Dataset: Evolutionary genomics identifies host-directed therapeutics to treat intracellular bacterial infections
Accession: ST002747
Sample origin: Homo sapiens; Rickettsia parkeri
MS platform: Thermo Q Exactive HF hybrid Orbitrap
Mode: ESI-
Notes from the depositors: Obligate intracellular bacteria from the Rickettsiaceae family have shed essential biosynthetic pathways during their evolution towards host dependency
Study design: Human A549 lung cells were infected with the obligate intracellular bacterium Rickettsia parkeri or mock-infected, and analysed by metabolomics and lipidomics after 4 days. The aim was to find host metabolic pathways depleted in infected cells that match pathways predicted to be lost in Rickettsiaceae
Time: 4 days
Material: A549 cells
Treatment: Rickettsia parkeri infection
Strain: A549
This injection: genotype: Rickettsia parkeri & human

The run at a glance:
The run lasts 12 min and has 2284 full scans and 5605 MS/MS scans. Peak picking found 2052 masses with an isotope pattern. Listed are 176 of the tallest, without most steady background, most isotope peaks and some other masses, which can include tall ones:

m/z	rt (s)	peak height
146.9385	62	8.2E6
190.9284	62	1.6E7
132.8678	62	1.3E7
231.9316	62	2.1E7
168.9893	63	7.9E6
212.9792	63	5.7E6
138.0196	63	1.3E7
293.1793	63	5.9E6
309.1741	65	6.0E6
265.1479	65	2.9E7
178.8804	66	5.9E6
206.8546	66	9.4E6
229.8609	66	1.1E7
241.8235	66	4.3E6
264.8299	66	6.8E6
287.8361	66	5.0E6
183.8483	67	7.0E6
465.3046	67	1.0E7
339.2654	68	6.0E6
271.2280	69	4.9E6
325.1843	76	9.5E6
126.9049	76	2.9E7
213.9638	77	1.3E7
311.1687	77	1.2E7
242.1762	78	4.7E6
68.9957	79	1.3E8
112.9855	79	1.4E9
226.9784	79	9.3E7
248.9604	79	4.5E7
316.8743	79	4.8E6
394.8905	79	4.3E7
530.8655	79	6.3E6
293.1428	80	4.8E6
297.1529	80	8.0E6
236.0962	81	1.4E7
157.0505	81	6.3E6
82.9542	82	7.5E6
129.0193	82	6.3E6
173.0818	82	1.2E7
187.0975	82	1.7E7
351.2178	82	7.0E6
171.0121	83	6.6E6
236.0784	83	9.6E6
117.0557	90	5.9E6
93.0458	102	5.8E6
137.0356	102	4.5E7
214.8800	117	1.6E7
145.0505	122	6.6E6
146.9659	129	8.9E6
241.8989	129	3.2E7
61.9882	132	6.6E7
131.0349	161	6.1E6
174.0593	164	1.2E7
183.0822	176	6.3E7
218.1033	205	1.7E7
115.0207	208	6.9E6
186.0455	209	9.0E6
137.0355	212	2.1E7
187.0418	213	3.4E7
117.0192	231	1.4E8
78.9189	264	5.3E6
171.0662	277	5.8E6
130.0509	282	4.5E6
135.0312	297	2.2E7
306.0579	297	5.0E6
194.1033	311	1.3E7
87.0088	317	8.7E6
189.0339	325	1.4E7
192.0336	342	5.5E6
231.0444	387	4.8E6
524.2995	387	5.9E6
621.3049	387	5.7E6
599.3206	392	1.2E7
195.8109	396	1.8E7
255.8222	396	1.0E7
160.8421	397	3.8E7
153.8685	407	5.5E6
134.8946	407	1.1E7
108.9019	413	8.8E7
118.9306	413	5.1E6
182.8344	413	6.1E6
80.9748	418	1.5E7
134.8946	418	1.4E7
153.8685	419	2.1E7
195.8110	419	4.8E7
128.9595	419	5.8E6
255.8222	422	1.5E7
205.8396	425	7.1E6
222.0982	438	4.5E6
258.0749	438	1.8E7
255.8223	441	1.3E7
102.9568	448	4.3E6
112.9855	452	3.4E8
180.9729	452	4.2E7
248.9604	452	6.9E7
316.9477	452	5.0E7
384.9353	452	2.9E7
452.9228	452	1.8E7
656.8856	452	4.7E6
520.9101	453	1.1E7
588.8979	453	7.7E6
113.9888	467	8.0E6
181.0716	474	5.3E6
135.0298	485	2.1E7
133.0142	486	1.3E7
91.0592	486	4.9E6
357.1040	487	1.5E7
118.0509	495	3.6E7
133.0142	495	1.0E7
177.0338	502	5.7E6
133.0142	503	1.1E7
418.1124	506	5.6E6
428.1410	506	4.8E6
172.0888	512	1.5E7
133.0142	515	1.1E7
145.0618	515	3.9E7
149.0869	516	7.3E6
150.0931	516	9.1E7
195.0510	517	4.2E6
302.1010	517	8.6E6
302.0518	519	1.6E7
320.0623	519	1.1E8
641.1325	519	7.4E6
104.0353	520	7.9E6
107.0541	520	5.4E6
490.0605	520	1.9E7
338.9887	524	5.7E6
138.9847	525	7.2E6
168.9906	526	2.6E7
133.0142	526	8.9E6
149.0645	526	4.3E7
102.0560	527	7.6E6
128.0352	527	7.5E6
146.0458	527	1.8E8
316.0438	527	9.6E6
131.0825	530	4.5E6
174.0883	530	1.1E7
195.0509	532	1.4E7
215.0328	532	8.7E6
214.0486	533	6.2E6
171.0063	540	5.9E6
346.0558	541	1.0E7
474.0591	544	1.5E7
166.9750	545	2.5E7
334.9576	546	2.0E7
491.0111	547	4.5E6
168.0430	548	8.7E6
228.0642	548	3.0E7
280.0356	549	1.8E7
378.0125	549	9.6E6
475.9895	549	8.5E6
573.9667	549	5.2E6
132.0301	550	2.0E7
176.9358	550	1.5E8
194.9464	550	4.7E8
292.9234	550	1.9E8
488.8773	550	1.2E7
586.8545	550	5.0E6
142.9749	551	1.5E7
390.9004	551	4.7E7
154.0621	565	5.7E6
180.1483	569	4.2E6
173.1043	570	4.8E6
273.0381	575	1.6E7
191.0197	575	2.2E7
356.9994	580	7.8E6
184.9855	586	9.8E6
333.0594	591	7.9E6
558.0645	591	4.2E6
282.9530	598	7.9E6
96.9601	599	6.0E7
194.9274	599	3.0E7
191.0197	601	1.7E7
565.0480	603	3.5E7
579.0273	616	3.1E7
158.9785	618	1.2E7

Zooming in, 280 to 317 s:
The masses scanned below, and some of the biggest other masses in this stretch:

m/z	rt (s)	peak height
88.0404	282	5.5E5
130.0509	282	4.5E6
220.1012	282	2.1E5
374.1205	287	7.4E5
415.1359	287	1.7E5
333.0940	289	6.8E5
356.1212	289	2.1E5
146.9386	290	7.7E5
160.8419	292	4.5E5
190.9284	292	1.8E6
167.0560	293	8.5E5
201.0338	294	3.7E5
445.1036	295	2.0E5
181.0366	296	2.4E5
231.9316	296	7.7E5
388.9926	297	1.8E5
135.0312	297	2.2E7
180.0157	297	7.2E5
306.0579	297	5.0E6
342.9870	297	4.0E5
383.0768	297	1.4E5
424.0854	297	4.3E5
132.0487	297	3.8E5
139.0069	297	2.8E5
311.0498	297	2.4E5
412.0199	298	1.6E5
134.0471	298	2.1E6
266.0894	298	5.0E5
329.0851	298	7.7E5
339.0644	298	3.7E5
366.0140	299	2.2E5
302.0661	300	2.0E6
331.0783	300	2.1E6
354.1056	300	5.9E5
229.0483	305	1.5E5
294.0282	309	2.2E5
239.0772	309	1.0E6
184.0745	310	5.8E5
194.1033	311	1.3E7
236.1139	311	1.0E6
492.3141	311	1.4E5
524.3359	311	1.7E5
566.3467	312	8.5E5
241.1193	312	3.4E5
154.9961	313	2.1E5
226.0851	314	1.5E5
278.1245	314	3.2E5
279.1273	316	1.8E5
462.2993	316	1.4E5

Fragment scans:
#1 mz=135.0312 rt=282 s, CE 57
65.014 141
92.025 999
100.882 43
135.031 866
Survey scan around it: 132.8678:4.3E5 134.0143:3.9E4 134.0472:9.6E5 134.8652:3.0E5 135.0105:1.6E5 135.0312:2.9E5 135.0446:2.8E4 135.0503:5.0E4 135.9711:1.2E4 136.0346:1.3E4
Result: Ion formula C5H3N4O-; adduct and structure open.
Assigned peaks: 135.031 C5H3N4O- (precursor); 92.025 C4H2N3- (loss of HNCO); 65.014 C3HN2- (loss of C2H2N2O)

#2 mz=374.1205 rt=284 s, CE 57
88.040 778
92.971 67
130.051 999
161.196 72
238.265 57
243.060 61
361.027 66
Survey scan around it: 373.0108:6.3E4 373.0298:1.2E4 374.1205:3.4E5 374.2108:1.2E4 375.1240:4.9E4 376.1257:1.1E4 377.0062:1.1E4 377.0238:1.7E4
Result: Formula only (level 4): C14H21N3O9, [M-H]-.
Assigned peaks: 130.051 C5H8NO3-; 88.040 C3H6NO2-

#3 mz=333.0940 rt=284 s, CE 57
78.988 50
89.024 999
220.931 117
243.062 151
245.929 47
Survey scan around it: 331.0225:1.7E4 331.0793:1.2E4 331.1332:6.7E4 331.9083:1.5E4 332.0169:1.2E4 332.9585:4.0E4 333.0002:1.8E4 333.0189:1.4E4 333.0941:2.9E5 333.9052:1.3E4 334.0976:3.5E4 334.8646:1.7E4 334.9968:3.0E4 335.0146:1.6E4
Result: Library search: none. Candidate ion formulas, none certain: C12H17N2O9-, score 0.83. If right, neutral C12H18N2O9, [M-H]-. Under C12H17N2O9-: fragment formulas: 243.062 C9H11N2O6-, 89.024 C3H5O3-.

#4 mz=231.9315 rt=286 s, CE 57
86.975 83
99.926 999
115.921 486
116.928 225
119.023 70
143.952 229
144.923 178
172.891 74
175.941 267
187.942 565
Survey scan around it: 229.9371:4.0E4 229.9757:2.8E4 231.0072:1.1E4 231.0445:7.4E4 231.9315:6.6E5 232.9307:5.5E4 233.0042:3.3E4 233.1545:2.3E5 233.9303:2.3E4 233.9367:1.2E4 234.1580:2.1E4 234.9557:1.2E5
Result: Likely inorganic or metal-containing ion.

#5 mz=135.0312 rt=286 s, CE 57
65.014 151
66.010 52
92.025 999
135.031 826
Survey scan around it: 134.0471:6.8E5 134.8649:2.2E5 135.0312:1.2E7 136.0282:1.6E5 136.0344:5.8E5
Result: Ion formula C5H3N4O-; adduct and structure open. Class: Imidazopyrimidines.
Assigned peaks: 135.031 C5H3N4O- (precursor); 92.025 C4H2N3- (loss of HNCO); 65.014 C3HN2- (loss of C2H2N2O)

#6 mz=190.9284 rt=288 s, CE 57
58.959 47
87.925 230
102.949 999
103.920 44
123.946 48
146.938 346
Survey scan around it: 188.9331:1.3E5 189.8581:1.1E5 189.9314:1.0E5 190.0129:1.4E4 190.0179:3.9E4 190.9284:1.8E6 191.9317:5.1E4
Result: Likely inorganic or metal-containing ion.

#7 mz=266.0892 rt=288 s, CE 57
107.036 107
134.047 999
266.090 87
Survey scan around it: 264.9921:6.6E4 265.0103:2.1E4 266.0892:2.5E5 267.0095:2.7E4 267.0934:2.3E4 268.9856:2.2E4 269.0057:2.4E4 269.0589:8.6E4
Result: [M-H]- of C10H13N5O4; a weak lead is Adenosine, Nc1ncnc2c1ncn2C1OC(CO)C(O)C1O or something close to it.
Candidates for C10H13N5O4 [M-H]-, with the chance of each: Adenosine, Nc1ncnc2c1ncn2C1OC(CO)C(O)C1O: 0.24; Nc1nncc2c1ncn2C1OC(CO)C(O)C1O: 0.03; other: 0.73
Assigned peaks: 266.090 C10H12N5O4- (precursor); 134.047 C5H4N5- (loss of C5H8O4); 107.036 C4H3N4- (loss of C6H9NO4)

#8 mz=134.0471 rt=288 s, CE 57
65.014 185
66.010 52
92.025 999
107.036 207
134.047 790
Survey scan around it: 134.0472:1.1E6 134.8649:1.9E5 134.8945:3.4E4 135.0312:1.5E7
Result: Ion formula C5H4N5-; adduct and structure open. A better scan would help confirm this.
Assigned peaks: 134.047 C5H4N5- (precursor); 107.036 C4H3N4- (loss of HCN); 92.025 C4H2N3- (loss of CH2N2); 65.014 C3HN2- (loss of C2H3N3)

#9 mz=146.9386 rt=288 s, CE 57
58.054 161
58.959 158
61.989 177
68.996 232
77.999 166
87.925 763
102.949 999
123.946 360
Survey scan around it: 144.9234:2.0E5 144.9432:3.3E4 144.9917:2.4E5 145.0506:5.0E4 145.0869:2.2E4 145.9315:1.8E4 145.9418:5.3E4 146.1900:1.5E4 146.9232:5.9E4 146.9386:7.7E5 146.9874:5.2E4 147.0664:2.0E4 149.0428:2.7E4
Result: Reads as iron adduct ion (FeC2H3O4-).

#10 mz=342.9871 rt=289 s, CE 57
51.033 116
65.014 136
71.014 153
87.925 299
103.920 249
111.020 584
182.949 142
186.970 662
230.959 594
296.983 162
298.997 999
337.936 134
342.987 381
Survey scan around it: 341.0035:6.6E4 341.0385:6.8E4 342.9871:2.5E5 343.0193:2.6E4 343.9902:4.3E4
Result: Likely inorganic or metal-containing ion.

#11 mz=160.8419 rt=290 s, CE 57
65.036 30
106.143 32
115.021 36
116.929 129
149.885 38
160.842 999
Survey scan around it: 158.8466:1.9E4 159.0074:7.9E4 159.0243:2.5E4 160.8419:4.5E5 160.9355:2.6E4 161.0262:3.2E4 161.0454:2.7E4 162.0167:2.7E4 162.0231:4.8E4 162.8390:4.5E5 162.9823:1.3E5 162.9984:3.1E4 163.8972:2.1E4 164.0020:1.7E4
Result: Likely inorganic or metal-containing ion. A better scan would help confirm this.

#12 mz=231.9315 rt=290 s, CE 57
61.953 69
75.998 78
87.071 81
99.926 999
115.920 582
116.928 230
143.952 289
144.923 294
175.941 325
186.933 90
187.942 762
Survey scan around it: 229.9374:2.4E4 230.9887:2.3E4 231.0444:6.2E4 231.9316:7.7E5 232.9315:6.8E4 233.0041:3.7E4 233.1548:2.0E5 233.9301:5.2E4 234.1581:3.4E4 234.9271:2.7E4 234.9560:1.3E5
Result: Likely inorganic or metal-containing ion.

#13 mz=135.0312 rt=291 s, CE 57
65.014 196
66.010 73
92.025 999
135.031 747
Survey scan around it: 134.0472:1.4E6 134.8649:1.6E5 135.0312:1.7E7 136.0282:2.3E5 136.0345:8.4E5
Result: Ion formula C5H3N4O-; adduct and structure open. Class: Imidazopyrimidines.
Assigned peaks: 135.031 C5H3N4O- (precursor); 92.025 C4H2N3- (loss of HNCO); 65.014 C3HN2- (loss of C2H2N2O)

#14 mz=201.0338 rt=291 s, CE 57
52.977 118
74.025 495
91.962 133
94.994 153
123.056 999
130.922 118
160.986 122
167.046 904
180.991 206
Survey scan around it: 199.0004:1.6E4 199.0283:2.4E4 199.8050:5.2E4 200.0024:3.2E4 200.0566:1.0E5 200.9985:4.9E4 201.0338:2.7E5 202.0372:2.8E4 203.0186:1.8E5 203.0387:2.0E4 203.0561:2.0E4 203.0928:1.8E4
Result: Ion formula C7H9N2O3S-; adduct and structure open. Class: Carboxylic acids and derivatives.
Assigned peaks: 167.046 C7H7N2O3- (loss of H2S); 123.056 C6H7N2O- (loss of CH2O2S); 74.025 C2H4NO2- (loss of C5H5NOS)

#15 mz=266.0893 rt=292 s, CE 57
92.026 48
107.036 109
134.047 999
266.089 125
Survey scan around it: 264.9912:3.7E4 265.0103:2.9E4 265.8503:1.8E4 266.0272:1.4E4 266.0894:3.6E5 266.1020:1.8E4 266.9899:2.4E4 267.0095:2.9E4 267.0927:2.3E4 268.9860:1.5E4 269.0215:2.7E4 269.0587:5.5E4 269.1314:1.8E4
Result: [M-H]- of C10H13N5O4, probably Adenosine, Nc1ncnc2c1ncn2C1OC(CO)C(O)C1O.
Candidates for C10H13N5O4 [M-H]-, with the chance of each: Adenosine, Nc1ncnc2c1ncn2C1OC(CO)C(O)C1O: 0.78; other: 0.22
Assigned peaks: 266.089 C10H12N5O4- (precursor); 134.047 C5H4N5- deprotonated adenine; 107.036 C4H3N4- (loss of C6H9NO4); 92.026 C4H2N3- (loss of C6H10N2O4)

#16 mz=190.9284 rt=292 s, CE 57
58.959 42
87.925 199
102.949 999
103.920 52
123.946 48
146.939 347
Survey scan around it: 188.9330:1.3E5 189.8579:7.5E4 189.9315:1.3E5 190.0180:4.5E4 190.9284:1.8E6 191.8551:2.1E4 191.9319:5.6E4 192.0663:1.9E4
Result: Likely inorganic or metal-containing ion.

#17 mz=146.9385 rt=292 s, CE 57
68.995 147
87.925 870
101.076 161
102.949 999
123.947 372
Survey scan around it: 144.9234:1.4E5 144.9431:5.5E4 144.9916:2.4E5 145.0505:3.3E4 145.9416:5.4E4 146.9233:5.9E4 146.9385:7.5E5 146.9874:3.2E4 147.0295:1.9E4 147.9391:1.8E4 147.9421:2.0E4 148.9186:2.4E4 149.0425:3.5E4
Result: Reads as iron adduct ion (FeC2H3O4-).

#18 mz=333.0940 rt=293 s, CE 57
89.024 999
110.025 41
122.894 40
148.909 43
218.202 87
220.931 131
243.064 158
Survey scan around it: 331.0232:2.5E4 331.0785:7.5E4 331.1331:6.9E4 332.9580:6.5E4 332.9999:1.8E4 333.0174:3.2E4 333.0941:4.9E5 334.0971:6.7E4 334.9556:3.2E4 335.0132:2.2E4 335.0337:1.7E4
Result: Ion formula probably C12H17N2O9-. A better scan would help confirm this.
Assigned peaks: 110.025 C5H4NO2-; 89.024 C3H5O3-

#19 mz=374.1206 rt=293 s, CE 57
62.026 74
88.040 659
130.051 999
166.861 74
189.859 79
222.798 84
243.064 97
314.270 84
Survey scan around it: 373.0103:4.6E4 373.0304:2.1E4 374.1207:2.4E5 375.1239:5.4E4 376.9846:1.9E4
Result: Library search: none. Candidate ion formulas, none certain: C14H20N3O9-, score 0.47.

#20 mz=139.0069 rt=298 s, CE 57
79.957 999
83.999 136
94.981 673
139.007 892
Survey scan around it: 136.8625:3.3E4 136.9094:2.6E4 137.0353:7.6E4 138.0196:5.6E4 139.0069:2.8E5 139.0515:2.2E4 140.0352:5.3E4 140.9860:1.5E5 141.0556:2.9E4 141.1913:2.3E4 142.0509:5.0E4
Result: Likely formula C3H8O4S ([M-H]-, ion C3H7O4S-).
Candidates for C3H8O4S [M-H]-, with the chance of each: 3-hydroxypropane-1-sulfonic acid, O=S(=O)(O)CCCO: 0.28; 2-hydroxypropane-1-sulfonic acid, CC(O)CS(=O)(=O)O: 0.09; 1-hydroxyethyl methanesulfonate, CC(O)OS(C)(=O)=O: 0.04; other: 0.59
Assigned peaks: 139.007 C3H7O4S- (precursor); 94.981 CH3O3S- (loss of C2H4O)

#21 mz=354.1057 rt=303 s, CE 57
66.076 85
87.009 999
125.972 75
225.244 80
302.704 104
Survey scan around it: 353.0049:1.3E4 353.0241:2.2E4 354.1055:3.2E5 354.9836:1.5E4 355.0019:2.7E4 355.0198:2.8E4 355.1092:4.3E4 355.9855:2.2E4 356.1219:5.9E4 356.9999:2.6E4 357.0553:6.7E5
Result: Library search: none. No formula scored well.

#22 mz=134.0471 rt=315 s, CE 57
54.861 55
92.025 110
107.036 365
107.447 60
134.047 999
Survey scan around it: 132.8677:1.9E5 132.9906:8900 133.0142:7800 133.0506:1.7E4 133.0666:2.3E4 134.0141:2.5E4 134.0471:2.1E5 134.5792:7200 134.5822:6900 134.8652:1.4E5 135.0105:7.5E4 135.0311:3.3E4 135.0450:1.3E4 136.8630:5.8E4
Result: [M-H]- of C5H5N5, probably Adenine, Nc1nc[nH]c2ncnc1-2.
Candidates for C5H5N5 [M-H]-, with the chance of each: Adenine, Nc1nc[nH]c2ncnc1-2: 0.80; 3H-imidazo[4,5-b]pyrazin-5-amine, Nc1cnc2nc[nH]c2n1: 0.04; 2-Aminopurine, Nc1ncc2[nH]cnc2n1: 0.04; other: 0.12
Assigned peaks: 134.047 C5H4N5- (precursor); 107.036 C4H3N4- (loss of HCN); 92.025 C4H2N3- (loss of CH2N2)

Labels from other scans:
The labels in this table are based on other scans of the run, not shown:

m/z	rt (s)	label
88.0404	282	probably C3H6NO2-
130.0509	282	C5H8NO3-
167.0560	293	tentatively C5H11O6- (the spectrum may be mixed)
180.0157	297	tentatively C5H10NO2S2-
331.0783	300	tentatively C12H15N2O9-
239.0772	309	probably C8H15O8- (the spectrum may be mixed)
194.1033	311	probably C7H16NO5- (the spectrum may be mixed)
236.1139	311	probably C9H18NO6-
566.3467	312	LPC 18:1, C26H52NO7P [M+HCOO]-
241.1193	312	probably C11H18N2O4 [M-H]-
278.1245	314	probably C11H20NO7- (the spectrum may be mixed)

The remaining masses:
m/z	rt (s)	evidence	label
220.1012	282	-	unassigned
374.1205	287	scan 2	probably C14H21N3O9 [M-H]-
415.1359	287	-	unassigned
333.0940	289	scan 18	tentatively C12H17N2O9-
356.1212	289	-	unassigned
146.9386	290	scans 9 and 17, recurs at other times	probably an iron adduct ion (perhaps background, or a peak's tail)
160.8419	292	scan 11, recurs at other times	probably an inorganic or metal-containing ion (perhaps background, or a peak's tail)
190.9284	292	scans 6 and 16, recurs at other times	probably an inorganic or metal-containing ion (perhaps background, or a peak's tail)
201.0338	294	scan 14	C7H9N2O3S-
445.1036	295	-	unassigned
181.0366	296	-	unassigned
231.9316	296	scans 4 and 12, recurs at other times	probably an inorganic or metal-containing ion (perhaps background, or a peak's tail)
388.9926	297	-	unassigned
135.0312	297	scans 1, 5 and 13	C5H3N4O-
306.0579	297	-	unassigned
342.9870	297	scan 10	probably an inorganic or metal-containing ion
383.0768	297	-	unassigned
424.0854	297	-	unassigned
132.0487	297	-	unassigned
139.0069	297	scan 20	probably C3H8O4S [M-H]-
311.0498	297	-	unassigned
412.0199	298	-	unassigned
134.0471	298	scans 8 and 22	likely Adenine, C5H5N5 [M-H]-
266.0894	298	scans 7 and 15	likely Adenosine, C10H13N5O4 [M-H]-
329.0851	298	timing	probably [M+NO3]- of the molecule that gives 266.0894 (likely Adenosine)
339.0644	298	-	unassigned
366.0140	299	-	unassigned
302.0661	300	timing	probably [M+Cl]- of the molecule that gives 266.0894 (likely Adenosine)
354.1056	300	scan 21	unassigned
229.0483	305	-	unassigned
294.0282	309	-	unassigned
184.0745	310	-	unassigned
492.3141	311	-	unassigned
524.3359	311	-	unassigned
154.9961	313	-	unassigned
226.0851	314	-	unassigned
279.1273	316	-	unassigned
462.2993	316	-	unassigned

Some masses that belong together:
- At 298 s, 3 masses probably come from one molecule, likely Adenosine (C10H13N5O4): 266.0894 [M-H]-, 302.0661 [M+Cl]- and 329.0851 [M+NO3]-.